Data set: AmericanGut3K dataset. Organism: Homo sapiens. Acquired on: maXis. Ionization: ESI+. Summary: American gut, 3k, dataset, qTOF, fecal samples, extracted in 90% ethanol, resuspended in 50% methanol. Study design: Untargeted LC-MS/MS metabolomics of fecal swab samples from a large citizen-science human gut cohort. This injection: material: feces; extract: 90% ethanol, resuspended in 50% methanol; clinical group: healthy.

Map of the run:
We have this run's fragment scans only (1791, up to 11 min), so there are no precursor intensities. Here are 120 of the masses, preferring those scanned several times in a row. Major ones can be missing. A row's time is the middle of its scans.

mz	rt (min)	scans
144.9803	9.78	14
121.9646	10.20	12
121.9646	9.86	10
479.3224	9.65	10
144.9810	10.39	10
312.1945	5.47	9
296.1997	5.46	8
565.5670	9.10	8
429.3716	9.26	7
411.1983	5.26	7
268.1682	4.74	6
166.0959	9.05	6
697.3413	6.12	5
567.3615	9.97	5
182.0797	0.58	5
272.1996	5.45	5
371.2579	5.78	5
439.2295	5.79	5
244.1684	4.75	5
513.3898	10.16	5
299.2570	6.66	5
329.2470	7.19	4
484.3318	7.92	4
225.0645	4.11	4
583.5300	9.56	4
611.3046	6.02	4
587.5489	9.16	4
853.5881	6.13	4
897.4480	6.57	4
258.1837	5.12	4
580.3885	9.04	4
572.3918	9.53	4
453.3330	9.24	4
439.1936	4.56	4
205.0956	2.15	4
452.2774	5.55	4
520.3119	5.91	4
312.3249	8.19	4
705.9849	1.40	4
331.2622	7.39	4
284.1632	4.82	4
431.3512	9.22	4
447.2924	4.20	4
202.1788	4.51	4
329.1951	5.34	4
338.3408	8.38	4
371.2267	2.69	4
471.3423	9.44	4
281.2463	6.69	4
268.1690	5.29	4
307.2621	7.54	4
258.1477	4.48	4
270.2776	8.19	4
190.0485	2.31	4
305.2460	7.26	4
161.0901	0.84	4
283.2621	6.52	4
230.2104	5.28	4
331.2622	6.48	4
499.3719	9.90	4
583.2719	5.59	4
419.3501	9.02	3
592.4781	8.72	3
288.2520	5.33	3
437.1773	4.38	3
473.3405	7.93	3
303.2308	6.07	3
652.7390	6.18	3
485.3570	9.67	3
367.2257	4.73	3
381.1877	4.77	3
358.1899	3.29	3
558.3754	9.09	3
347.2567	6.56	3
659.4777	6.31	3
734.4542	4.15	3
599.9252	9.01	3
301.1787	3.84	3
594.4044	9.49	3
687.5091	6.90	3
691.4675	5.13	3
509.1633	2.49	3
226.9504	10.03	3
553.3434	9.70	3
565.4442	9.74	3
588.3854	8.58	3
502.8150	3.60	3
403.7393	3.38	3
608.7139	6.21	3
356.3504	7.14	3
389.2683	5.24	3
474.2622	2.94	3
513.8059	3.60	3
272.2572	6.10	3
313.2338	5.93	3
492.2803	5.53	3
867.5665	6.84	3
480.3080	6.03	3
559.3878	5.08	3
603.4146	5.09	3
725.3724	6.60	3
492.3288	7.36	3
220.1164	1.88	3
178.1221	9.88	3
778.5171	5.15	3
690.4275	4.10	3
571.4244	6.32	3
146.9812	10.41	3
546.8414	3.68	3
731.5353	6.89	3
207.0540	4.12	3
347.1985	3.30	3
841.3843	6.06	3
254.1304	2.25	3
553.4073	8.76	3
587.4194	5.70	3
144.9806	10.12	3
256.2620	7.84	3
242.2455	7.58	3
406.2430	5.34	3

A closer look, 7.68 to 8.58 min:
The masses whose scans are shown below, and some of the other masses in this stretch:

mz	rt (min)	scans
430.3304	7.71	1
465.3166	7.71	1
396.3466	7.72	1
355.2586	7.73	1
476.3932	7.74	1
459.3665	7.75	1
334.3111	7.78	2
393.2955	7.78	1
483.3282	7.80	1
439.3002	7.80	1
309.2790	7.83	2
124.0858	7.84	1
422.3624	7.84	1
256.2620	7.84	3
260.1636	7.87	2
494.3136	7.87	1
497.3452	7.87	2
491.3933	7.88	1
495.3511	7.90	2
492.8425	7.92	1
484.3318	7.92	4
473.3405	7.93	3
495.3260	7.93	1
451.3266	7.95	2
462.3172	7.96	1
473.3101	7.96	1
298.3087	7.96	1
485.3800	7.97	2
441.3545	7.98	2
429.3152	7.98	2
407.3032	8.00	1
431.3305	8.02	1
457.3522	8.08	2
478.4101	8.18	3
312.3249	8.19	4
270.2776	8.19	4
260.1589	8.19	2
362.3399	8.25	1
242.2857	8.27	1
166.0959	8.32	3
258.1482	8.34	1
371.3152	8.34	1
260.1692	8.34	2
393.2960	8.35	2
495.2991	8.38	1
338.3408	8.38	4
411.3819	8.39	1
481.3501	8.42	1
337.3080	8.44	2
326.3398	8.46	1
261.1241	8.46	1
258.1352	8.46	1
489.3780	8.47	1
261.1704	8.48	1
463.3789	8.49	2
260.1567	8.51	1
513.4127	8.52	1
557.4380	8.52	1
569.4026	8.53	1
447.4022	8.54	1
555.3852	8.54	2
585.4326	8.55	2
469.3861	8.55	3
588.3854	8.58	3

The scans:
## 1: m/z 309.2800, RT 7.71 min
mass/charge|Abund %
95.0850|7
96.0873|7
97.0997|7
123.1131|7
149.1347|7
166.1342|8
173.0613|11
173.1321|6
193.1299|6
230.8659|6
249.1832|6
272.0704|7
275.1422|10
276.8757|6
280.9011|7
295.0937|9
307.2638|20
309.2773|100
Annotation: Ion formula probably C20H37O2+. This scan alone may not settle the call.

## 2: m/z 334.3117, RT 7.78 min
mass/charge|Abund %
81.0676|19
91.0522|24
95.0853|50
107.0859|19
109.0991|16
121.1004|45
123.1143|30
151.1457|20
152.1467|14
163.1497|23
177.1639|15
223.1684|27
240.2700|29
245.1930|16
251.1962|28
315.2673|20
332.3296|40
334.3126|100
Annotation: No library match. No formula scored well. Low-mass fragments fit 121.1004 C9H13+, 107.0859 C8H11+, 95.0853 C7H11+.

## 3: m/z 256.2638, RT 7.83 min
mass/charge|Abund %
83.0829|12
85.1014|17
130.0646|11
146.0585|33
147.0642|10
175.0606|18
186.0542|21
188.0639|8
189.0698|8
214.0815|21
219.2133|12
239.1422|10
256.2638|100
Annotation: Ion formula probably C16H34NO+. This scan alone may not settle the call.

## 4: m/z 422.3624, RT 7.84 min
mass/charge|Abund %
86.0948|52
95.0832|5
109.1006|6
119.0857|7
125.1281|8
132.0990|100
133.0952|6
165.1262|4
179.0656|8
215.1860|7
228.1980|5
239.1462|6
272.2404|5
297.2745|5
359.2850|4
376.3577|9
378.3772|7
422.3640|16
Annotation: The ion is C26H48NO3+. This scan alone may not settle the call. Some main peaks are unassigned, so the spectrum may be mixed.

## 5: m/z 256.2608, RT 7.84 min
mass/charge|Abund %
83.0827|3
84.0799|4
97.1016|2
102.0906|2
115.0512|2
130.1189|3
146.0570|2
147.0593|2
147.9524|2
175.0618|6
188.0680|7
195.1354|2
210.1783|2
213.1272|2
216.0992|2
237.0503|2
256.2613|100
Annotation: The ion is C16H34NO+. This scan alone may not settle the call.

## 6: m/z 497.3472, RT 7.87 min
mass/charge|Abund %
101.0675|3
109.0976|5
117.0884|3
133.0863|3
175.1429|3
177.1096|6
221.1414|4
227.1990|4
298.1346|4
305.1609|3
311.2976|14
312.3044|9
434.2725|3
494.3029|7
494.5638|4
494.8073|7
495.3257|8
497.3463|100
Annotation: Ion formula probably C28H49O7+. This scan alone may not settle the call.

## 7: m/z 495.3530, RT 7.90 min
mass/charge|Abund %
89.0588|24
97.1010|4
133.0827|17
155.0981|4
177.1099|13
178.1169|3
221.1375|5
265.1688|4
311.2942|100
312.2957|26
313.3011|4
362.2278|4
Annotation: Ion formula probably C24H52N2O6P+. This scan alone may not settle the call. Estimated probability 0.81.
Assigned peaks:
  311.2942 C20H39O2+

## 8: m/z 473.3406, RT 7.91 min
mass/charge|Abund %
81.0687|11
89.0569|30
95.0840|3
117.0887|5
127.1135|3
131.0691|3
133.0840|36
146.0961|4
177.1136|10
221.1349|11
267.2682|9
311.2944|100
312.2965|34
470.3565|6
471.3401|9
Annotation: Ion formula probably C26H49O7+. This scan alone may not settle the call. Estimated probability 0.73.
Candidates for C26H48O7 [M+H]+, with the chance of each:
  2,2-dicyclohexyl-1,4,7,10,13,16,19-heptaoxacyclohenicosane, C1CCC(C2(C3CCCCC3)COCCOCCOCCOCCOCCOCCO2)CC1 (0.27)
  not listed (0.73)
Assigned peaks:
  81.0687 C6H9+
  117.0887 C6H13O2+
  221.1349 C10H21O5+
  267.2682 C18H35O+
  311.2944 C20H39O2+

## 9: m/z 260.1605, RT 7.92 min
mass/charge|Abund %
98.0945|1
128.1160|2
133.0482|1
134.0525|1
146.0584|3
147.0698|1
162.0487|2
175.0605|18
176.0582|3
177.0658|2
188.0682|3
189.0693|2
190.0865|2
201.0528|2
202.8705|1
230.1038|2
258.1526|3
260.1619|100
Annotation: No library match. No formula scored well. Low-mass fragments fit 128.1160 C6H14N3+, 98.0945 C6H12N+.

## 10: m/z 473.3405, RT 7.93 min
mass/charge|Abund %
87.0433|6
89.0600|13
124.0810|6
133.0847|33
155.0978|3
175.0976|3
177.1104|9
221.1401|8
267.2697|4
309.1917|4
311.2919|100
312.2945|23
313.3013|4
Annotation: C26H49O7+; most likely C26H48O7 as [M+H]+. No structure assigned. This scan alone may not settle the call. Estimated probability 0.70.
Candidates for C26H48O7 [M+H]+, with the chance of each:
  2,2-dicyclohexyl-1,4,7,10,13,16,19-heptaoxacyclohenicosane, C1CCC(C2(C3CCCCC3)COCCOCCOCCOCCOCCOCCO2)CC1 (0.27)
  not listed (0.73)
Assigned peaks:
  87.0433 C4H7O2+
  311.2919 C20H39O2+

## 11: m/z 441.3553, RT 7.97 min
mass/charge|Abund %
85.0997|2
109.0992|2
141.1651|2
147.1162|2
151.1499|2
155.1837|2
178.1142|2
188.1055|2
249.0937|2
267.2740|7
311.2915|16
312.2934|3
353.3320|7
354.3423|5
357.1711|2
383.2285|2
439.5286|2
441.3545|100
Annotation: Ion formula probably C26H49O5+.

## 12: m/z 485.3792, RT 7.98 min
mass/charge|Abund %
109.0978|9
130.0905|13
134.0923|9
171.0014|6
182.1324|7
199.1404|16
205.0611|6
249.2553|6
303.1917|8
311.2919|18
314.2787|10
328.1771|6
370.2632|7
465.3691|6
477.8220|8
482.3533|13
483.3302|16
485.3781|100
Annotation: Ion formula probably C28H53O6+. This scan alone may not settle the call.

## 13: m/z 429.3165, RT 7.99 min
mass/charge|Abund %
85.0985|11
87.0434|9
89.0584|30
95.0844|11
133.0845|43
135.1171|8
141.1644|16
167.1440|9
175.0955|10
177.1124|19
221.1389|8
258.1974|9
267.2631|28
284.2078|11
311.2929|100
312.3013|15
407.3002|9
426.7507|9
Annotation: Ion formula probably C24H45O6+. This scan alone may not settle the call. Estimated probability 0.79.
Assigned peaks:
  87.0434 C4H7O2+
  95.0844 C7H11+
  135.1171 C10H15+
  175.0955 C8H15O4+
  311.2929 C20H39O2+

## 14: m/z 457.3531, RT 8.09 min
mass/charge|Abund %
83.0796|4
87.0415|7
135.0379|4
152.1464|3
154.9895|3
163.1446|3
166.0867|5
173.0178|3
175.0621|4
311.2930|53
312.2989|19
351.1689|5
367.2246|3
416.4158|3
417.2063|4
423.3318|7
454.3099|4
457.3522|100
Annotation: Ion formula probably C26H49O6+. This scan alone may not settle the call. Estimated probability 0.86.
Assigned peaks:
  311.2930 C20H39O2+
  457.3522 C26H49O6+ precursor

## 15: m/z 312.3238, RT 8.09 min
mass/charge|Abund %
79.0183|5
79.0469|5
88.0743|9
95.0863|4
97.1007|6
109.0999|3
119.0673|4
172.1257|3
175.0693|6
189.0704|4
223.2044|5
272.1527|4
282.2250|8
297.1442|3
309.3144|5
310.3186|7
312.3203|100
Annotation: The ion is C20H42NO+. This scan alone may not settle the call.

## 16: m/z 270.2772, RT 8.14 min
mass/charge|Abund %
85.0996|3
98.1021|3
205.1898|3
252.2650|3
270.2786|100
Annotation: The ion is C17H36NO+. Estimated probability 0.97.
Assigned peaks:
  85.0996 C6H13+
  252.2650 C17H34N+ (H2O lost)
  270.2786 C17H36NO+ precursor

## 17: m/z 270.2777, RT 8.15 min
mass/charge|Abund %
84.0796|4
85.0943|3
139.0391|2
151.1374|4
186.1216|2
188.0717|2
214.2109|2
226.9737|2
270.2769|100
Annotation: The ion is C17H36NO+. This scan alone may not settle the call.

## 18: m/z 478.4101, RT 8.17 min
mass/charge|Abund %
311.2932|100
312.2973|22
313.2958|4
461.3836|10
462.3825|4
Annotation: The ion is C26H56NO6+. Some main peaks are unassigned, so the spectrum may be mixed.

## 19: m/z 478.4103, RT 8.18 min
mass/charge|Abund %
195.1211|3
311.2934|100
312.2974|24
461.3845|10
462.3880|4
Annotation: The ion is C26H56NO6+. Some main peaks are unassigned, so the spectrum may be mixed.

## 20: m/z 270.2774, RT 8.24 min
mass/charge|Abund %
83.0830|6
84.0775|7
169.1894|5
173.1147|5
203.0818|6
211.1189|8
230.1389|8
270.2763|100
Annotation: The ion is C17H36NO+. This scan alone may not settle the call.

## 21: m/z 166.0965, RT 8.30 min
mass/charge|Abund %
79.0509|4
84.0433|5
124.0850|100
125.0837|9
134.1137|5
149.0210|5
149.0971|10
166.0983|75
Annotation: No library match. Formula candidates: C8H12N3O+ 0.59. If right, neutral C8H11N3O, [M+H]+. Assuming C8H12N3O+: fragments: 124.0850 C6H10N3+, 84.0433 C4H6NO+. Mass differences fit C2H2O to 124.0850.

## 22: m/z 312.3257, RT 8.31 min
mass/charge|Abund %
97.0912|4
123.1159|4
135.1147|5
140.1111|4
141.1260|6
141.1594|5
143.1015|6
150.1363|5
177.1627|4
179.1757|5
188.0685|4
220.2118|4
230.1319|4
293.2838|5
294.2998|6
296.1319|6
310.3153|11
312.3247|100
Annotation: Ion formula probably C20H42NO+. This scan alone may not settle the call.

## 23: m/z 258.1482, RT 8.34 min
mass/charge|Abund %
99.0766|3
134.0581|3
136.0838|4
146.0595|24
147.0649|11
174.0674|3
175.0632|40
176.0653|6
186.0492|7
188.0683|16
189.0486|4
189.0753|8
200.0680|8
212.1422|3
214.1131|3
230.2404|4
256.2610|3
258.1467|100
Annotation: Probably not a sample metabolite as such: calcium adduct ion, CaC13H25NNa+. Estimated probability 0.64.

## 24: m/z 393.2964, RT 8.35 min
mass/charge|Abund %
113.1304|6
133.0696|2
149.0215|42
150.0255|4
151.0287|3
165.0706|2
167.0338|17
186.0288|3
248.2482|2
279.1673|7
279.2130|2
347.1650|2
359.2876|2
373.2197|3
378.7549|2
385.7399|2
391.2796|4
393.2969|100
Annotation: Ion formula probably C24H41O4+. This scan alone may not settle the call. Estimated probability 0.79.
Assigned peaks:
  113.1304 C8H17+
  149.0215 C8H5O3+
  167.0338 C8H7O4+
  393.2969 C24H41O4+ precursor

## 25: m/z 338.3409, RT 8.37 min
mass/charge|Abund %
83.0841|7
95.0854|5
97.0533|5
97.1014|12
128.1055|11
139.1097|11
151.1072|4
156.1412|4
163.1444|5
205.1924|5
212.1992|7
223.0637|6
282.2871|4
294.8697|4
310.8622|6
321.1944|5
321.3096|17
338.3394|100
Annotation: Ion formula probably C22H44NO+.

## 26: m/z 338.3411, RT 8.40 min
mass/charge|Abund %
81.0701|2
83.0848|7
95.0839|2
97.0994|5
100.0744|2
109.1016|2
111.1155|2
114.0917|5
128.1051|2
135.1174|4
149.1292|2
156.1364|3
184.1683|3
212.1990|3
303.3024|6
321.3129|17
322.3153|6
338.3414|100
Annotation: [M+H]+ of FA 22:1 amide, C22H43NO; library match, given at the level the spectrum supports.
Assigned peaks:
  81.0701 C6H9+
  83.0848 C6H11+
  95.0839 C7H11+
  97.0994 C7H13+
  100.0744 C5H10NO+
  109.1016 C8H13+
  111.1155 C8H15+
  114.0917 C6H12NO+
  128.1051 C7H14NO+
  156.1364 C9H18NO+
  184.1683 C11H22NO+
  212.1990 C13H26NO+
  303.3024 C22H39+ (H2O + NH3 lost)
  321.3129 C22H41O+ (NH3 lost)
  338.3414 C22H44NO+ precursor

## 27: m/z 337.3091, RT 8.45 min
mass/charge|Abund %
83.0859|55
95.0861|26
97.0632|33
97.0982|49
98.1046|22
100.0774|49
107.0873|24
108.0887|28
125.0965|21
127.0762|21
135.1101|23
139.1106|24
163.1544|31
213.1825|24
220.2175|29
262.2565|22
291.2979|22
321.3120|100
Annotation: Ion formula probably C22H41O2+. Some main peaks are unassigned, so the spectrum may be mixed.

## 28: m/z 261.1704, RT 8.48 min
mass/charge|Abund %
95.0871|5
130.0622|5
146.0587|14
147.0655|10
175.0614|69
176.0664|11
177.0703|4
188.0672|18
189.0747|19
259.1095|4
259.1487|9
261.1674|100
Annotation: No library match. Formula candidates: C14H21N4O+ 0.65. If right, neutral C14H20N4O, [M+H]+. Assuming C14H21N4O+: assigned product ions: 189.0747 C9H9N4O+, 175.0614 C8H7N4O+, 147.0655 C7H7N4+, 146.0587 C9H8NO+.

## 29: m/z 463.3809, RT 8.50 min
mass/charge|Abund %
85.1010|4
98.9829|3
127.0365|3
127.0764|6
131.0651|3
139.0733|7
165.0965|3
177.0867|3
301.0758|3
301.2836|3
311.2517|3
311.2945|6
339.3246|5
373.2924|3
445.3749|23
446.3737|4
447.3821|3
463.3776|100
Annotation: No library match. No formula scored well. Low-mass fragments fit 85.1010 C6H13+.

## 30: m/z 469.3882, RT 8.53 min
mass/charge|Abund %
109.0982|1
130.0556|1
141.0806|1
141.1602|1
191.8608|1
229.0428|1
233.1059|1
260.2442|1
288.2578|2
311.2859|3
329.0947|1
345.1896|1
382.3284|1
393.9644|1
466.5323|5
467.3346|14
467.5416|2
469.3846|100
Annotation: Ion formula probably C26H54NaO5+. Another ion of the same compound would help confirm this.

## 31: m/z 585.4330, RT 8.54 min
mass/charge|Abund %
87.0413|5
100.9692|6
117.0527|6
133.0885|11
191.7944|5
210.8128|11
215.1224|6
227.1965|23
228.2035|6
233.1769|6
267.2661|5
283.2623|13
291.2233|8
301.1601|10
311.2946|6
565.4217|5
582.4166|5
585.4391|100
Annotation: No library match. No formula scored well. Mass differences fit HF to 565.4217. Low-mass fragments fit 117.0527 C5H9O3+.

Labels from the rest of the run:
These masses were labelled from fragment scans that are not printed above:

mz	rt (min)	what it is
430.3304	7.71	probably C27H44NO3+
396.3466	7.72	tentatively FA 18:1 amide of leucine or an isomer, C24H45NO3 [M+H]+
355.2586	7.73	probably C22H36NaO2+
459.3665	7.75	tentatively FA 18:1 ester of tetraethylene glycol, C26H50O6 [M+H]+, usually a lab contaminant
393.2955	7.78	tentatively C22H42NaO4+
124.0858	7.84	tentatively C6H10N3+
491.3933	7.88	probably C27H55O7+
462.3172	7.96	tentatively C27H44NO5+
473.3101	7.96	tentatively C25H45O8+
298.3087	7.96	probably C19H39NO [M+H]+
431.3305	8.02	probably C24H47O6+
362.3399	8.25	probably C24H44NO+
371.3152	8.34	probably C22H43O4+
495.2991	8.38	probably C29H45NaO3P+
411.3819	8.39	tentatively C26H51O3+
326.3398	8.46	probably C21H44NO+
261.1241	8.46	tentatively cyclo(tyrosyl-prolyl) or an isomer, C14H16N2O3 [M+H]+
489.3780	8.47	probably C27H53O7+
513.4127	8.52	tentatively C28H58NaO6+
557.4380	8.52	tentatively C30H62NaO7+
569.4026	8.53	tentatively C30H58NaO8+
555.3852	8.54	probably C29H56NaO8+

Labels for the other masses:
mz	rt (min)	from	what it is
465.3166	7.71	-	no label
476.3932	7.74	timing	probably [M+NH4]+ of the molecule that gives 459.3665 (tentatively FA 18:1 ester of tetraethylene glycol), usually a lab contaminant
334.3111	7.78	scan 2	no label
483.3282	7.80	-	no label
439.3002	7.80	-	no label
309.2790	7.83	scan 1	tentatively C20H37O2+
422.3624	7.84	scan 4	probably C26H48NO3+ (the spectrum may be mixed)
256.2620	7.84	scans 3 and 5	tentatively C16H34NO+
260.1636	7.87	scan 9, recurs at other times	no label (perhaps background, or a peak's tail)
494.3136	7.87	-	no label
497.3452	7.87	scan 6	tentatively C28H49O7+
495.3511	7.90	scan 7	tentatively C24H52N2O6P+
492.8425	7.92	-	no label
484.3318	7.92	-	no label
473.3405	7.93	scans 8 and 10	probably C26H48O7 [M+H]+, in a PEG-type series, so probably a contaminant
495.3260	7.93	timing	probably [M+Na]+ of the molecule that gives 473.3405 (C26H48O7), in a PEG-type series, so probably a contaminant
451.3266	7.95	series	probably an ethoxylated polymer, one of a series 44.026 Da apart in neutral mass
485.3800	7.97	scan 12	tentatively C28H53O6+
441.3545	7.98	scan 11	tentatively C26H49O5+
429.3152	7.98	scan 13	tentatively C24H45O6+, in a PEG-type series, so probably a contaminant
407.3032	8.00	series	probably an ethoxylated polymer, one of a series 44.026 Da apart in neutral mass
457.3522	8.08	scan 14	tentatively C26H49O6+
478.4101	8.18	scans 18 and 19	probably C26H56NO6+ (the spectrum may be mixed)
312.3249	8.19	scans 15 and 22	probably C20H42NO+
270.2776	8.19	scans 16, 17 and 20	C17H36NO+
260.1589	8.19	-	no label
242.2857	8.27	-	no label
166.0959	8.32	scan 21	no label
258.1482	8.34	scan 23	probably a calcium adduct ion
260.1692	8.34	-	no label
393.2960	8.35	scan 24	tentatively C24H41O4+
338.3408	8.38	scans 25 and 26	putatively FA 22:1 amide, C22H43NO [M+H]+, usually a lab contaminant
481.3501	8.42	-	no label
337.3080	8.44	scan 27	tentatively C22H41O2+ (the spectrum may be mixed)
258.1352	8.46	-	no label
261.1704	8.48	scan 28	no label
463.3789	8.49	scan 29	no label
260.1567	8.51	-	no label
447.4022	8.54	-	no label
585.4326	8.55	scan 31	no label
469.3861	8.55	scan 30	tentatively C26H54NaO5+
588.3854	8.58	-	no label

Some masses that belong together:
- At 7.75 min, 2 masses probably come from one molecule, tentatively FA 18:1 ester of tetraethylene glycol (C26H50O6), usually a lab contaminant: 459.3665 [M+H]+ and 476.3932 [M+NH4]+.
- At 7.93 min, 2 masses probably come from one molecule, C26H48O7, in a PEG-type series, so probably a contaminant: 473.3405 [M+H]+ and 495.3260 [M+Na]+.